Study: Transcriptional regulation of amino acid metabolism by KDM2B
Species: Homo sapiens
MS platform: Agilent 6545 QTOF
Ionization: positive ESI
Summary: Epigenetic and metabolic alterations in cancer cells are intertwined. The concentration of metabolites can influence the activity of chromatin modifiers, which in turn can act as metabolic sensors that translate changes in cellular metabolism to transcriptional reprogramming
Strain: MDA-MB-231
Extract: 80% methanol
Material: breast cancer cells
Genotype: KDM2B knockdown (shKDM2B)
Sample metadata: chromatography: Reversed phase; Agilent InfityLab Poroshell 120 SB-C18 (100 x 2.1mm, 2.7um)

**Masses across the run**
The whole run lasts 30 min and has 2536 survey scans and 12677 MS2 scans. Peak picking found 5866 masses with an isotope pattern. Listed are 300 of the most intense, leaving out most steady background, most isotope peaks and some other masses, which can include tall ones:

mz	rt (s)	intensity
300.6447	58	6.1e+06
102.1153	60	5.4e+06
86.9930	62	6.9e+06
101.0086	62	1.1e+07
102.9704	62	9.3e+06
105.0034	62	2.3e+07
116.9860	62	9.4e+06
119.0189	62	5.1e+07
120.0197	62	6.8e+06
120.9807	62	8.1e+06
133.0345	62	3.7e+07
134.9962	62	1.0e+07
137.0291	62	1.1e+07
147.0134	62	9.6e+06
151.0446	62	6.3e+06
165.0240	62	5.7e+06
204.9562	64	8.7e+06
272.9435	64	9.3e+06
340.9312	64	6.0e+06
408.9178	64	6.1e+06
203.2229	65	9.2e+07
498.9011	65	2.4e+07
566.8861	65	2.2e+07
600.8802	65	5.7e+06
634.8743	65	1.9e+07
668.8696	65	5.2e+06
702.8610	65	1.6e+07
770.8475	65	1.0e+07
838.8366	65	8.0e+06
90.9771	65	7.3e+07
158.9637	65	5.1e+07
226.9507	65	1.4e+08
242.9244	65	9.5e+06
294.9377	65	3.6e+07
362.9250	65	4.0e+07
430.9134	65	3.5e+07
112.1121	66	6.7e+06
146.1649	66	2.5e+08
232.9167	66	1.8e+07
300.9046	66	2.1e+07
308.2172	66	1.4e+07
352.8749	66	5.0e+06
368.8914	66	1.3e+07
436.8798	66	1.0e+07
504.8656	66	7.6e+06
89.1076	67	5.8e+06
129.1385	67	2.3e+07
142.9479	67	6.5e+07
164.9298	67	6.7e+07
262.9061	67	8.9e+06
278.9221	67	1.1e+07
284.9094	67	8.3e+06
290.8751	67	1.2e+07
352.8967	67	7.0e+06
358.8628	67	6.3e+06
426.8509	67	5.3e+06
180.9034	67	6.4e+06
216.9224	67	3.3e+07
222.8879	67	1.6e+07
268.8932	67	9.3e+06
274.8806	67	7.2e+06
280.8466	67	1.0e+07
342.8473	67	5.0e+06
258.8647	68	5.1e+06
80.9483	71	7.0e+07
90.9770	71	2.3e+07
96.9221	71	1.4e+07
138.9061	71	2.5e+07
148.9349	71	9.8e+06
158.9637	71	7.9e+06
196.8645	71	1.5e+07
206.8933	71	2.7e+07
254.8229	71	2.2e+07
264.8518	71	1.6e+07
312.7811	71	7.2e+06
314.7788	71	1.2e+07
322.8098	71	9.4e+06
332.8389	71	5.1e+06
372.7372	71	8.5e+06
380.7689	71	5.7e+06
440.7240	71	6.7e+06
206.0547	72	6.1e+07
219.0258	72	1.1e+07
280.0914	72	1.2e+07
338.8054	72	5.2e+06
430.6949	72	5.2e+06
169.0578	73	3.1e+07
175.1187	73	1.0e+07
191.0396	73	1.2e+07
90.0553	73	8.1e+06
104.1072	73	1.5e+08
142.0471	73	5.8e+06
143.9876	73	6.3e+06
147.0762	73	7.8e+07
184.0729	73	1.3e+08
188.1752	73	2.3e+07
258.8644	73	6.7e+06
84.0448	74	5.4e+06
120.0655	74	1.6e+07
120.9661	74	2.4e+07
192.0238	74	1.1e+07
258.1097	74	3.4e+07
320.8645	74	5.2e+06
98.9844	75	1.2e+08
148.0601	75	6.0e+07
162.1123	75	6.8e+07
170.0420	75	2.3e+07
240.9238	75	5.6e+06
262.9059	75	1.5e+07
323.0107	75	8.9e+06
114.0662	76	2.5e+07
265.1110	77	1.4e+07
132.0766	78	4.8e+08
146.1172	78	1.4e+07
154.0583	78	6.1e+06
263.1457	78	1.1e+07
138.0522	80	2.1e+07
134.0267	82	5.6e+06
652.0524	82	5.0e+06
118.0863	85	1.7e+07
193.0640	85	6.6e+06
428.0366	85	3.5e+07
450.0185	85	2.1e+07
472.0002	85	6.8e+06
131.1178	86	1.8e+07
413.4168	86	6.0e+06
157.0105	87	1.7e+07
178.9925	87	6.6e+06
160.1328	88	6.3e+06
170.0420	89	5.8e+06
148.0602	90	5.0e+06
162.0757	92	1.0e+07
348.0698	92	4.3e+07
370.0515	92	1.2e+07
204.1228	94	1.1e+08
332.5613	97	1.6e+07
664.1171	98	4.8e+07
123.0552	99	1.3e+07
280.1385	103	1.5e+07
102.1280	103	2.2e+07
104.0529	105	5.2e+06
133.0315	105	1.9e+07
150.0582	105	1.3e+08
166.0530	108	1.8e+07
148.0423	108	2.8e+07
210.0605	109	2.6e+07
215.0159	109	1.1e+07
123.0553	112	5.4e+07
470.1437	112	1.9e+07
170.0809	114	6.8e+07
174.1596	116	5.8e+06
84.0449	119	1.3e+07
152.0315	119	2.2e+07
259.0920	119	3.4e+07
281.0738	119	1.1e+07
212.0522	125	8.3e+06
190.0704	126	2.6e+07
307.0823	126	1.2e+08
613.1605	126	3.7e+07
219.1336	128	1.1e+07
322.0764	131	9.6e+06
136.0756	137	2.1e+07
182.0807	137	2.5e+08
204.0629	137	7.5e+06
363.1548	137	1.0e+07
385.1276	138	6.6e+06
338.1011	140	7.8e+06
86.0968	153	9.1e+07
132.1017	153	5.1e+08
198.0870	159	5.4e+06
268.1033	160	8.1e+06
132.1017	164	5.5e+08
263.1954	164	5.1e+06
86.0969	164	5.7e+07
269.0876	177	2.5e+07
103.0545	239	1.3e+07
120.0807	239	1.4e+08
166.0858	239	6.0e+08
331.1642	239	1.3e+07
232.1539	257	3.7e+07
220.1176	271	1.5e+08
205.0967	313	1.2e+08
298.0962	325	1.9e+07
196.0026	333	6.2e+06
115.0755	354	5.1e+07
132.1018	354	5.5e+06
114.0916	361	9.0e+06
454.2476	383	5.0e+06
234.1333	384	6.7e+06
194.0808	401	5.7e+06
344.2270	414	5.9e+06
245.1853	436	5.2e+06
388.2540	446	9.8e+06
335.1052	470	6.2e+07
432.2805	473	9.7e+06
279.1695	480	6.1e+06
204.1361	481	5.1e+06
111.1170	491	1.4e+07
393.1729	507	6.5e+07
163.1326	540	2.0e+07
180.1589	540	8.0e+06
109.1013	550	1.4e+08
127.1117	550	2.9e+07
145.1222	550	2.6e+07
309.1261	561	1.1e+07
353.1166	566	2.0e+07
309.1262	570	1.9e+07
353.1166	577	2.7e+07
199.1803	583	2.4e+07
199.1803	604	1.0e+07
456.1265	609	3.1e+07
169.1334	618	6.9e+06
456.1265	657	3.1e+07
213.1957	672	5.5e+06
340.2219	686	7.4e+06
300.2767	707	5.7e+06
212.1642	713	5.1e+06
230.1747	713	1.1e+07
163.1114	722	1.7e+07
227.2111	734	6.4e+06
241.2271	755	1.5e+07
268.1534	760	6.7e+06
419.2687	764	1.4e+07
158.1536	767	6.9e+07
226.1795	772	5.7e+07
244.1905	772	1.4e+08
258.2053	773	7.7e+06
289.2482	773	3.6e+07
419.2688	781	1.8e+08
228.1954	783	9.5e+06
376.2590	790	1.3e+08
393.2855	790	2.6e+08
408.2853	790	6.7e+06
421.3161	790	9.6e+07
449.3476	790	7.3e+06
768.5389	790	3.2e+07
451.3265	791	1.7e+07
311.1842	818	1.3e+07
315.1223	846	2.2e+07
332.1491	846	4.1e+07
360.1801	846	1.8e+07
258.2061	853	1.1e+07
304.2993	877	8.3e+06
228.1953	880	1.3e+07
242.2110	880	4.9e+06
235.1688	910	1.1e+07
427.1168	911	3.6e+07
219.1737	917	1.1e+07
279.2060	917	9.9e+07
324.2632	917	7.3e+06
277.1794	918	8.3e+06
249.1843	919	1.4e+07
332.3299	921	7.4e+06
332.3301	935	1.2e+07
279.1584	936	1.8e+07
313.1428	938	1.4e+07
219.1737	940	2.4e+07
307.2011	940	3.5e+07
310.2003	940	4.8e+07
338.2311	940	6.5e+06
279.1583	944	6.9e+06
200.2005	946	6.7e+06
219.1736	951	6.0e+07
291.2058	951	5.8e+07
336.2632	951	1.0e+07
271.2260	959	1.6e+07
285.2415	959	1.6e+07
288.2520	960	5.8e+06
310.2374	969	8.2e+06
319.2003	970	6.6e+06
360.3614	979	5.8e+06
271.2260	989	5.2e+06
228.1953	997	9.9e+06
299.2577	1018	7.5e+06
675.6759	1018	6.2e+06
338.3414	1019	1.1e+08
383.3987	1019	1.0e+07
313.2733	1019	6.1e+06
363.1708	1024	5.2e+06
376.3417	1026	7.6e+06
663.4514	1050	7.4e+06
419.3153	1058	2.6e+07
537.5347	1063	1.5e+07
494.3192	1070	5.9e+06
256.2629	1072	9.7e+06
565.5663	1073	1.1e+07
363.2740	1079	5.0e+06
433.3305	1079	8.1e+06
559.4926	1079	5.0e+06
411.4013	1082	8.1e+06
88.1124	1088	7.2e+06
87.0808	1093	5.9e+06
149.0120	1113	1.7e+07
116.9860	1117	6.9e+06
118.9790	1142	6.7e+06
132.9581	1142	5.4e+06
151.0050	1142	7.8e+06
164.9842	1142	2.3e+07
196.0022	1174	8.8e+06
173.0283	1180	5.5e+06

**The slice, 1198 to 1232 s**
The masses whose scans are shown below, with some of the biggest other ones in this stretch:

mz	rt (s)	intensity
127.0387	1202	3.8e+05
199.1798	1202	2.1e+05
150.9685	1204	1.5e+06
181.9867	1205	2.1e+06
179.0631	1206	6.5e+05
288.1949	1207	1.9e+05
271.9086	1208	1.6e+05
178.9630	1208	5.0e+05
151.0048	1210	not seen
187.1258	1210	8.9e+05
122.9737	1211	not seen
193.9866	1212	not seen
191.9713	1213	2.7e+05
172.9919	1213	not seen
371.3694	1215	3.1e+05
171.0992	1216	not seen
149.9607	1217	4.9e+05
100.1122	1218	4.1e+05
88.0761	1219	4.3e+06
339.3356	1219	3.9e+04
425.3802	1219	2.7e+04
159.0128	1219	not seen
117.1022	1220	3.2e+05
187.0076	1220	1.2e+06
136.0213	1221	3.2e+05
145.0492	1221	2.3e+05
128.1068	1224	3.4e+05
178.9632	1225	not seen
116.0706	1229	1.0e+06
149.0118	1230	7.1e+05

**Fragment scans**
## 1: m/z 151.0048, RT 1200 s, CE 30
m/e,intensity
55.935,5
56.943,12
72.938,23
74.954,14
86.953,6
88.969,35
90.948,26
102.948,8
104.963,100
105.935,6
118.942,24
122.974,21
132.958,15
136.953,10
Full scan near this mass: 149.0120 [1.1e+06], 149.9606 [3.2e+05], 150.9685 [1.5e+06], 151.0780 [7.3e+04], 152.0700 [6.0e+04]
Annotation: Likely inorganic or metal-containing ion.

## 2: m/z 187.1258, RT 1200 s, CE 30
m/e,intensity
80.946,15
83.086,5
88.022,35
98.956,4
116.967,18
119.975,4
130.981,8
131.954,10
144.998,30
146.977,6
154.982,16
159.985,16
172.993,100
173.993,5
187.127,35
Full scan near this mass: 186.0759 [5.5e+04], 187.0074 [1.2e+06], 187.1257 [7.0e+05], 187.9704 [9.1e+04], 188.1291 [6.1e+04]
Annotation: Ion C9H19N2S+, likely [M+H]+ of C9H18N2S; structure open. Much of the strong signal is not assigned to this ion. The spectrum may be mixed.

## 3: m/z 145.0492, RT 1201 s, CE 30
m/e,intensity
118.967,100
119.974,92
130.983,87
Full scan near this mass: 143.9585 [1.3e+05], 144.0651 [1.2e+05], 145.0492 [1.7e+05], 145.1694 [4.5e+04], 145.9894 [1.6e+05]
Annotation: Tentative composition C6H9O4+. May be an in-source fragment. Much of the strong signal is not assigned to this ion.

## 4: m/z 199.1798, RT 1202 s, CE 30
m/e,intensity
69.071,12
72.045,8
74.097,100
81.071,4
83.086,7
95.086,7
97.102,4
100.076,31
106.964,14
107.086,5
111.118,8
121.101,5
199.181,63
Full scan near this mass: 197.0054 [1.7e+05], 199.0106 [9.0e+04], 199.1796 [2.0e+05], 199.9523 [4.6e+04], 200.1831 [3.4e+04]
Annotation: Ion C11H23N2O+, likely [M+H]+ of C11H22N2O; structure open. Class: Organic carbonic acids and derivatives.
Candidates for C11H22N2O [M+H]+, with the chance of each:
  3-cyclohexyl-1,1-diethylurea, CCN(CC)C(=O)NC1CCCCC1, p=0.20
  other, p=0.80
Peak assignments:
  69.071: C5H9+ (C6H14N2O lost)
  72.045: C3H6NO+ (C8H17N lost)
  74.097: C4H12N+ (C7H11NO lost)
  81.071: C6H9+ (C5H14N2O lost)
  83.086: C6H11+ (C5H12N2O lost)
  95.086: C7H11+ (C4H12N2O lost)
  97.102: C7H13+ (C4H10N2O lost)
  100.076: C5H10NO+ (C6H13N lost)
  107.086: C8H11+
  111.118: C8H15+ (C3H8N2O lost)
  121.101: C9H13+
  199.181: C11H23N2O+ precursor

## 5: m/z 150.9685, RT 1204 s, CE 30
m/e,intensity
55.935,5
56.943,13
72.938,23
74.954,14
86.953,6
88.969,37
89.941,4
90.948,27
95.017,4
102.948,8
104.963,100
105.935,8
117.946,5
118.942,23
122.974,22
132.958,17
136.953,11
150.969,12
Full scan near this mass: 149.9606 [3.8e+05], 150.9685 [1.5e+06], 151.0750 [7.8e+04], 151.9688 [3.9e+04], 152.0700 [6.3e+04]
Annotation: Likely inorganic or metal-containing ion.

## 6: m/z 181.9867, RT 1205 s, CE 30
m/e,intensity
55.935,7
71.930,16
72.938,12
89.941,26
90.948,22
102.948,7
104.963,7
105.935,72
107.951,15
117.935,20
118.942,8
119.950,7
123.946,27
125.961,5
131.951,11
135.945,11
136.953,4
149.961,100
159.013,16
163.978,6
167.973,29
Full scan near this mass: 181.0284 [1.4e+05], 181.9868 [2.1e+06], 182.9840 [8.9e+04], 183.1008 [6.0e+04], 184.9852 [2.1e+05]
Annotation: Likely inorganic or metal-containing ion.

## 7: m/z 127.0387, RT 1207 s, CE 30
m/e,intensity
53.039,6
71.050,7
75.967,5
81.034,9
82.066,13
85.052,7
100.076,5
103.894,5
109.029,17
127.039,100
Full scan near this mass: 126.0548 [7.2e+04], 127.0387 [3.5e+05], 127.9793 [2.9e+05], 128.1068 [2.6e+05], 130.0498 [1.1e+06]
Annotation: Ion formula C6H7O3+; adduct and structure open.
Peak assignments:
  53.039: C4H5+ (C2H2O3 lost)
  71.050: C4H7O+ (C2O2 lost)
  81.034: C5H5O+ (CH2O2 lost)
  109.029: C6H5O2+ (H2O lost)
  127.039: C6H7O3+ precursor

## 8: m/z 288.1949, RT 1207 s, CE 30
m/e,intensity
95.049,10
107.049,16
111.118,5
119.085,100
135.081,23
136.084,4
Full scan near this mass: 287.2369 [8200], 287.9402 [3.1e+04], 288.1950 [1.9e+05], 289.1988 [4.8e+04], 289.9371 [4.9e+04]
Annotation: Ion formula C18H26NO2+; adduct and structure open. Class: Benzene and substituted derivatives.
Peak assignments:
  95.049: C6H7O+ (C12H19NO lost)
  107.049: C7H7O+ (C11H19NO lost)
  111.118: C8H15+ (C10H11NO2 lost)
  119.085: C9H11+ (C9H15NO2 lost)
  135.081: C9H11O+ (C9H15NO lost)

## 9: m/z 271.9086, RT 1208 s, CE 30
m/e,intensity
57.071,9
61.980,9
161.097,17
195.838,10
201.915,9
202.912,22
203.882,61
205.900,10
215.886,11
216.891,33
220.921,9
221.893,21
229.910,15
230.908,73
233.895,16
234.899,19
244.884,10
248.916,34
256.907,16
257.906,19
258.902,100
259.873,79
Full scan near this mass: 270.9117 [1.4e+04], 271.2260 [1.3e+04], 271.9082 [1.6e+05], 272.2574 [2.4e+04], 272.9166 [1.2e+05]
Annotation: Likely inorganic or metal-containing ion.

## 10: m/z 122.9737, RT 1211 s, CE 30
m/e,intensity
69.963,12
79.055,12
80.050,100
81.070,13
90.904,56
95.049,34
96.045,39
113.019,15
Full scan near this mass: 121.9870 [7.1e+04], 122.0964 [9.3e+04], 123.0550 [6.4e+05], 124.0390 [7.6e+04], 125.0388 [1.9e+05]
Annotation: No annotation.

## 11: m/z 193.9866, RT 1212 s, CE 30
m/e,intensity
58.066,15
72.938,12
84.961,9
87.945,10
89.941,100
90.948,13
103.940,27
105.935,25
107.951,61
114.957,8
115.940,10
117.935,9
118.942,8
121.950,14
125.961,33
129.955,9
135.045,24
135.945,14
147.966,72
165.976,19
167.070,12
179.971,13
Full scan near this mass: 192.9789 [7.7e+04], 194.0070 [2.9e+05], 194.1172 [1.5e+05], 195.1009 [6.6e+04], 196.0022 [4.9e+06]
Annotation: Likely inorganic or metal-containing ion.

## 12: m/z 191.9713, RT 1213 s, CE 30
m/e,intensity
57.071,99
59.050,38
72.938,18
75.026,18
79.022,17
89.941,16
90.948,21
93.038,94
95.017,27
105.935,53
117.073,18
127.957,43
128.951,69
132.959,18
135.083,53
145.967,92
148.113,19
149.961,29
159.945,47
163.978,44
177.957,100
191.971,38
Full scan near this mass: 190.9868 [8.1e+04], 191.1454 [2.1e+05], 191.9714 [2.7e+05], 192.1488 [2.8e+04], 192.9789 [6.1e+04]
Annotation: Likely inorganic or metal-containing ion.

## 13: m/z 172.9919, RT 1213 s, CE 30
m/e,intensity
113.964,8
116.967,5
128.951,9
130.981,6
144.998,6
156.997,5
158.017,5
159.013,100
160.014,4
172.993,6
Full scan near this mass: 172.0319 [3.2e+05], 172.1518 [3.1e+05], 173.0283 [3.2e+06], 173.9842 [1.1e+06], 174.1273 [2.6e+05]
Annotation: Likely inorganic or metal-containing ion.

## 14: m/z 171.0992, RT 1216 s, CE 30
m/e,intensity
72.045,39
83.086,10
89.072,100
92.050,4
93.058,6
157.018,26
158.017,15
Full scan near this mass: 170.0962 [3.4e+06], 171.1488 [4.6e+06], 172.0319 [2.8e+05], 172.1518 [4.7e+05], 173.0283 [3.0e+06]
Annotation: Ion formula C12H12N+; adduct and structure open. The selected precursor is its M+1 isotope peak.

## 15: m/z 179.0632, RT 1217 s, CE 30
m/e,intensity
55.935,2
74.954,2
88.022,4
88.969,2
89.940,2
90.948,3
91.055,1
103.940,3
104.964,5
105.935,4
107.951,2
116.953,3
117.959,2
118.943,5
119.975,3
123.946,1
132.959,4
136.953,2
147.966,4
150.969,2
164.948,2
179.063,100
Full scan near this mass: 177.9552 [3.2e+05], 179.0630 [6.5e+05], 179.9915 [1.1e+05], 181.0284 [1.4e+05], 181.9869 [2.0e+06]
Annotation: Likely inorganic or metal-containing ion.

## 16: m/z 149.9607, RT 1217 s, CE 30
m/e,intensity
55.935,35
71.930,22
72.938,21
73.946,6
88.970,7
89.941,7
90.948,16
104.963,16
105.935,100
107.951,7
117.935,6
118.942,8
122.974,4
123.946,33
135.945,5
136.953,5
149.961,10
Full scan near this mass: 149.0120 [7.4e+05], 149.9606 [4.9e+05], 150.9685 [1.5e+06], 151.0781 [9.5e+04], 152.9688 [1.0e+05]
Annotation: Likely inorganic or metal-containing ion.

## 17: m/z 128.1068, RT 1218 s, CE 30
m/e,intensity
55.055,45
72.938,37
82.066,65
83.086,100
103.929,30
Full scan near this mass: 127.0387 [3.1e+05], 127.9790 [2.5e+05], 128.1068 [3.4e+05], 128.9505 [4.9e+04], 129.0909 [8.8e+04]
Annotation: Ion C7H14NO+, likely [M+H]+ of C7H13NO; structure open.
Candidates for C7H13NO [M+H]+, with the chance of each:
  N-Cyclohexylformamide, O=CNC1CCCCC1, p=0.36
  Cyclohexanecarboxamide, NC(=O)C1CCCCC1, p=0.04
  other, p=0.60
Peak assignments:
  55.055: C4H7+ (C3H7NO lost)
  82.066: C5H8N+ (C2H6O lost)
  83.086: C6H11+ (CH3NO lost)

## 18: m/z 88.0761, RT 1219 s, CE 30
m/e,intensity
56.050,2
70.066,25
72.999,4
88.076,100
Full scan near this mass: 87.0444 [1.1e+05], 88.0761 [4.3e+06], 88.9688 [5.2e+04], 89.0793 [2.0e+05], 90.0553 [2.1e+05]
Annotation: Ion formula C4H10NO+; adduct and structure open.
Candidates, with the chance of each:
  Diethanolamine, OCCNCCO as [M+H-H2O]+, p=0.28
  1,2-dimethylaziridin-2-ol, CN1CC1(C)O as [M+H]+, p=0.05
  2-(1-Aziridinyl)ethanol, OCCN1CC1 as [M+H]+, p=0.04
  other, p=0.63
Peak assignments:
  56.050: C3H6N+ (CH4O lost)
  70.066: C4H8N+ (H2O lost)
  88.076: C4H10NO+ precursor

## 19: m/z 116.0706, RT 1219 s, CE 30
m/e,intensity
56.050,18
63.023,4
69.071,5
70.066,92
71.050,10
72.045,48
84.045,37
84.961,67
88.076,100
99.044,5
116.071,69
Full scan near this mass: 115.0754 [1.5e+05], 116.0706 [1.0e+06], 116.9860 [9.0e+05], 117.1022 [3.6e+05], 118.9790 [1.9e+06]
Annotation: Ion C5H10NO2+, likely [M+H]+ of C5H9NO2; structure open.
Peak assignments:
  56.050: C3H6N+ (C2H4O2 lost)
  63.023: C5H3+ (2 H2O + NH3 lost)
  70.066: C4H8N+ (CH2O2 lost)
  71.050: C4H7O+ (CH3NO lost)
  72.045: C3H6NO+ (C2H4O lost)
  84.045: C4H6NO+ (CH4O lost)
  88.076: C4H10NO+ (CO lost)
  99.044: C5H7O2+ (NH3 lost)
  116.071: C5H10NO2+ precursor

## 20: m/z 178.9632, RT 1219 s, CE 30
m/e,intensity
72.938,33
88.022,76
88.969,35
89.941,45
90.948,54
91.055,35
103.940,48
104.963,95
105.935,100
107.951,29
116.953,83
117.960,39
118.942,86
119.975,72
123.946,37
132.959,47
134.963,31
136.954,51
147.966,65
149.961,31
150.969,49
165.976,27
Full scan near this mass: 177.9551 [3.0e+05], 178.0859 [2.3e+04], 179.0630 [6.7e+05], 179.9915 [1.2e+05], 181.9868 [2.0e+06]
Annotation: Likely inorganic or metal-containing ion.

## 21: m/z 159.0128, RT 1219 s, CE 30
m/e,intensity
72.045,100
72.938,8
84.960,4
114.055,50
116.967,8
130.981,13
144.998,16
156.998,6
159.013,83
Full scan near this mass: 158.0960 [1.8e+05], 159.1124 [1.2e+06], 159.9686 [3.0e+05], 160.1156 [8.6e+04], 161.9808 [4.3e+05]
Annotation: Likely inorganic or metal-containing ion. A better scan would help confirm this.

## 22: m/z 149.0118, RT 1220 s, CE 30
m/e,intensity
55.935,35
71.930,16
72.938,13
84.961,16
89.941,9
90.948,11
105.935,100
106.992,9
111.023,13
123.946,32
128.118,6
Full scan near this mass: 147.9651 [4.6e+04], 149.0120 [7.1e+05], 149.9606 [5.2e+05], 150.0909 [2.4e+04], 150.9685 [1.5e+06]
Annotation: Likely inorganic or metal-containing ion.

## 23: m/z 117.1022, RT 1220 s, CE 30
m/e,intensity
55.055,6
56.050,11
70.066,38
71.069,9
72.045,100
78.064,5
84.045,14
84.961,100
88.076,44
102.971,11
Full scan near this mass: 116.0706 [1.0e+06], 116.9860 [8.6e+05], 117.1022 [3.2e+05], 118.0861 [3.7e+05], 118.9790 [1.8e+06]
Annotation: Ion C5H13N2O+, likely [M+H]+ of C5H12N2O; structure open. The spectrum may be mixed.
Candidates for C5H12N2O [M+H]+, with the chance of each:
  Tetramethylurea, CN(C)C(=O)N(C)C, p=0.56
  other, p=0.44
Peak assignments:
  55.055: C4H7+ (CH6N2O lost)
  56.050: C3H6N+ (C2H7NO lost)
  70.066: C4H8N+ (CH5NO lost)
  72.045: C3H6NO+ (C2H7N lost)
  88.076: C4H10NO+ (CH3N lost)

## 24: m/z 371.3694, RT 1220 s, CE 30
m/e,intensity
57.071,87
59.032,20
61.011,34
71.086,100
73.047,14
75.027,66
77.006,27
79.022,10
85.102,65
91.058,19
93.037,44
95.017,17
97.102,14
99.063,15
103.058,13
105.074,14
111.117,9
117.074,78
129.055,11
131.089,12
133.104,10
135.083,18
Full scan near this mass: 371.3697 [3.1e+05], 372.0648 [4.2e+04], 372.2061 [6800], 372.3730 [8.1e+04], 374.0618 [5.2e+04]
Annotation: Small ions: 129.055 C6H9O3+, 111.117 C8H15+, 97.102 C7H13+, 85.102 C6H13+, 71.086 C5H11+.

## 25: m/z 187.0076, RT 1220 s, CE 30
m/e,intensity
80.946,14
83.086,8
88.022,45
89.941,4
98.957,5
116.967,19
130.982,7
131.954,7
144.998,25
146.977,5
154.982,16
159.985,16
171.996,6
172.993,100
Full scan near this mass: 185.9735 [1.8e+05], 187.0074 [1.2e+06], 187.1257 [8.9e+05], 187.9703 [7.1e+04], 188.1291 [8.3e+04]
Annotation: Neutral losses: CH4O to 154.982, C2H2O to 144.998.

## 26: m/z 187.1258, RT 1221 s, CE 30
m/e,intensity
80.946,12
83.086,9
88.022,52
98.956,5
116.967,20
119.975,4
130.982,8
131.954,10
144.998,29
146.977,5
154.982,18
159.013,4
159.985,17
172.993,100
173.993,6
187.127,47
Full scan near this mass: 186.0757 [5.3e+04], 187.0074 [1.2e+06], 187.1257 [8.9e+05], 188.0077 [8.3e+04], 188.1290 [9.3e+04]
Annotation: Ion C9H19N2S+, likely [M+H]+ of C9H18N2S; structure open. Much of the strong signal is not assigned to this ion. The spectrum may be mixed.

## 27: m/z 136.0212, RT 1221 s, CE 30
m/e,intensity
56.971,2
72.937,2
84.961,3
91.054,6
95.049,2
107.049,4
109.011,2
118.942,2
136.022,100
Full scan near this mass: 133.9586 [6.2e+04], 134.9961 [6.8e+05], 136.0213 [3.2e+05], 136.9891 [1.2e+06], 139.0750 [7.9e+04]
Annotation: Tentative composition C7H6NS+.

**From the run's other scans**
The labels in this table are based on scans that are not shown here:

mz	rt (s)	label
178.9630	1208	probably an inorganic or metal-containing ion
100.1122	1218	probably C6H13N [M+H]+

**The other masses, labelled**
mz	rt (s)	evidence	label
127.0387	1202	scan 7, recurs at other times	C6H7O3+ (perhaps background, or a peak's tail)
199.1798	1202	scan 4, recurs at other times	probably C11H22N2O [M+H]+ (perhaps background, or a peak's tail)
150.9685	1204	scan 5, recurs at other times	probably an inorganic or metal-containing ion (perhaps background, or a peak's tail)
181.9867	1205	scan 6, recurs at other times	probably an inorganic or metal-containing ion (perhaps background, or a peak's tail)
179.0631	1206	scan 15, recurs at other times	probably an inorganic or metal-containing ion (perhaps background, or a peak's tail)
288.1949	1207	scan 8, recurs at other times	C18H26NO2+ (perhaps background, or a peak's tail)
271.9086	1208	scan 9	probably an inorganic or metal-containing ion
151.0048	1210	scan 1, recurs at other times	probably an inorganic or metal-containing ion (not in the survey scan, so doubtful) (perhaps background, or a peak's tail)
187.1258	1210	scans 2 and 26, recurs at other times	probably C9H18N2S [M+H]+ (the spectrum may be mixed) (perhaps background, or a peak's tail)
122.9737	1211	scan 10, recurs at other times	no label (perhaps background, or a peak's tail)
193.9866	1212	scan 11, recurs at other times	probably an inorganic or metal-containing ion (not in the survey scan, so doubtful) (perhaps background, or a peak's tail)
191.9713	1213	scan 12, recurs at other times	probably an inorganic or metal-containing ion (perhaps background, or a peak's tail)
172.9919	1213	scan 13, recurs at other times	probably an inorganic or metal-containing ion (not in the survey scan, so doubtful) (perhaps background, or a peak's tail)
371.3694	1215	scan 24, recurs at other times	no label (perhaps background, or a peak's tail)
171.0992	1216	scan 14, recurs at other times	perhaps an isotope peak of C12H12N+ (not in the survey scan, so doubtful) (perhaps background, or a peak's tail)
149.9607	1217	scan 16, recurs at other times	probably an inorganic or metal-containing ion (perhaps background, or a peak's tail)
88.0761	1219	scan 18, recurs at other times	C4H10NO+ (perhaps background, or a peak's tail)
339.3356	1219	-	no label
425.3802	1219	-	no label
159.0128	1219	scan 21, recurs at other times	probably an inorganic or metal-containing ion (not in the survey scan, so doubtful) (perhaps background, or a peak's tail)
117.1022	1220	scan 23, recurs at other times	probably C5H12N2O [M+H]+ (the spectrum may be mixed) (perhaps background, or a peak's tail)
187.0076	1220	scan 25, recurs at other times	no label (perhaps background, or a peak's tail)
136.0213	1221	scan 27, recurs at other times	tentatively C7H6NS+ (perhaps background, or a peak's tail)
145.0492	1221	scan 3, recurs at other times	tentatively C6H9O4+ (the spectrum may be mixed) (perhaps background, or a peak's tail)
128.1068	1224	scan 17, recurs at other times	probably C7H13NO [M+H]+ (perhaps background, or a peak's tail)
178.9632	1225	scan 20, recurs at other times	probably an inorganic or metal-containing ion (not in the survey scan, so doubtful) (perhaps background, or a peak's tail)
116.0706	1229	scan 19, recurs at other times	probably C5H9NO2 [M+H]+ (perhaps background, or a peak's tail)
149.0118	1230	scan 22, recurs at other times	probably an inorganic or metal-containing ion (perhaps background, or a peak's tail)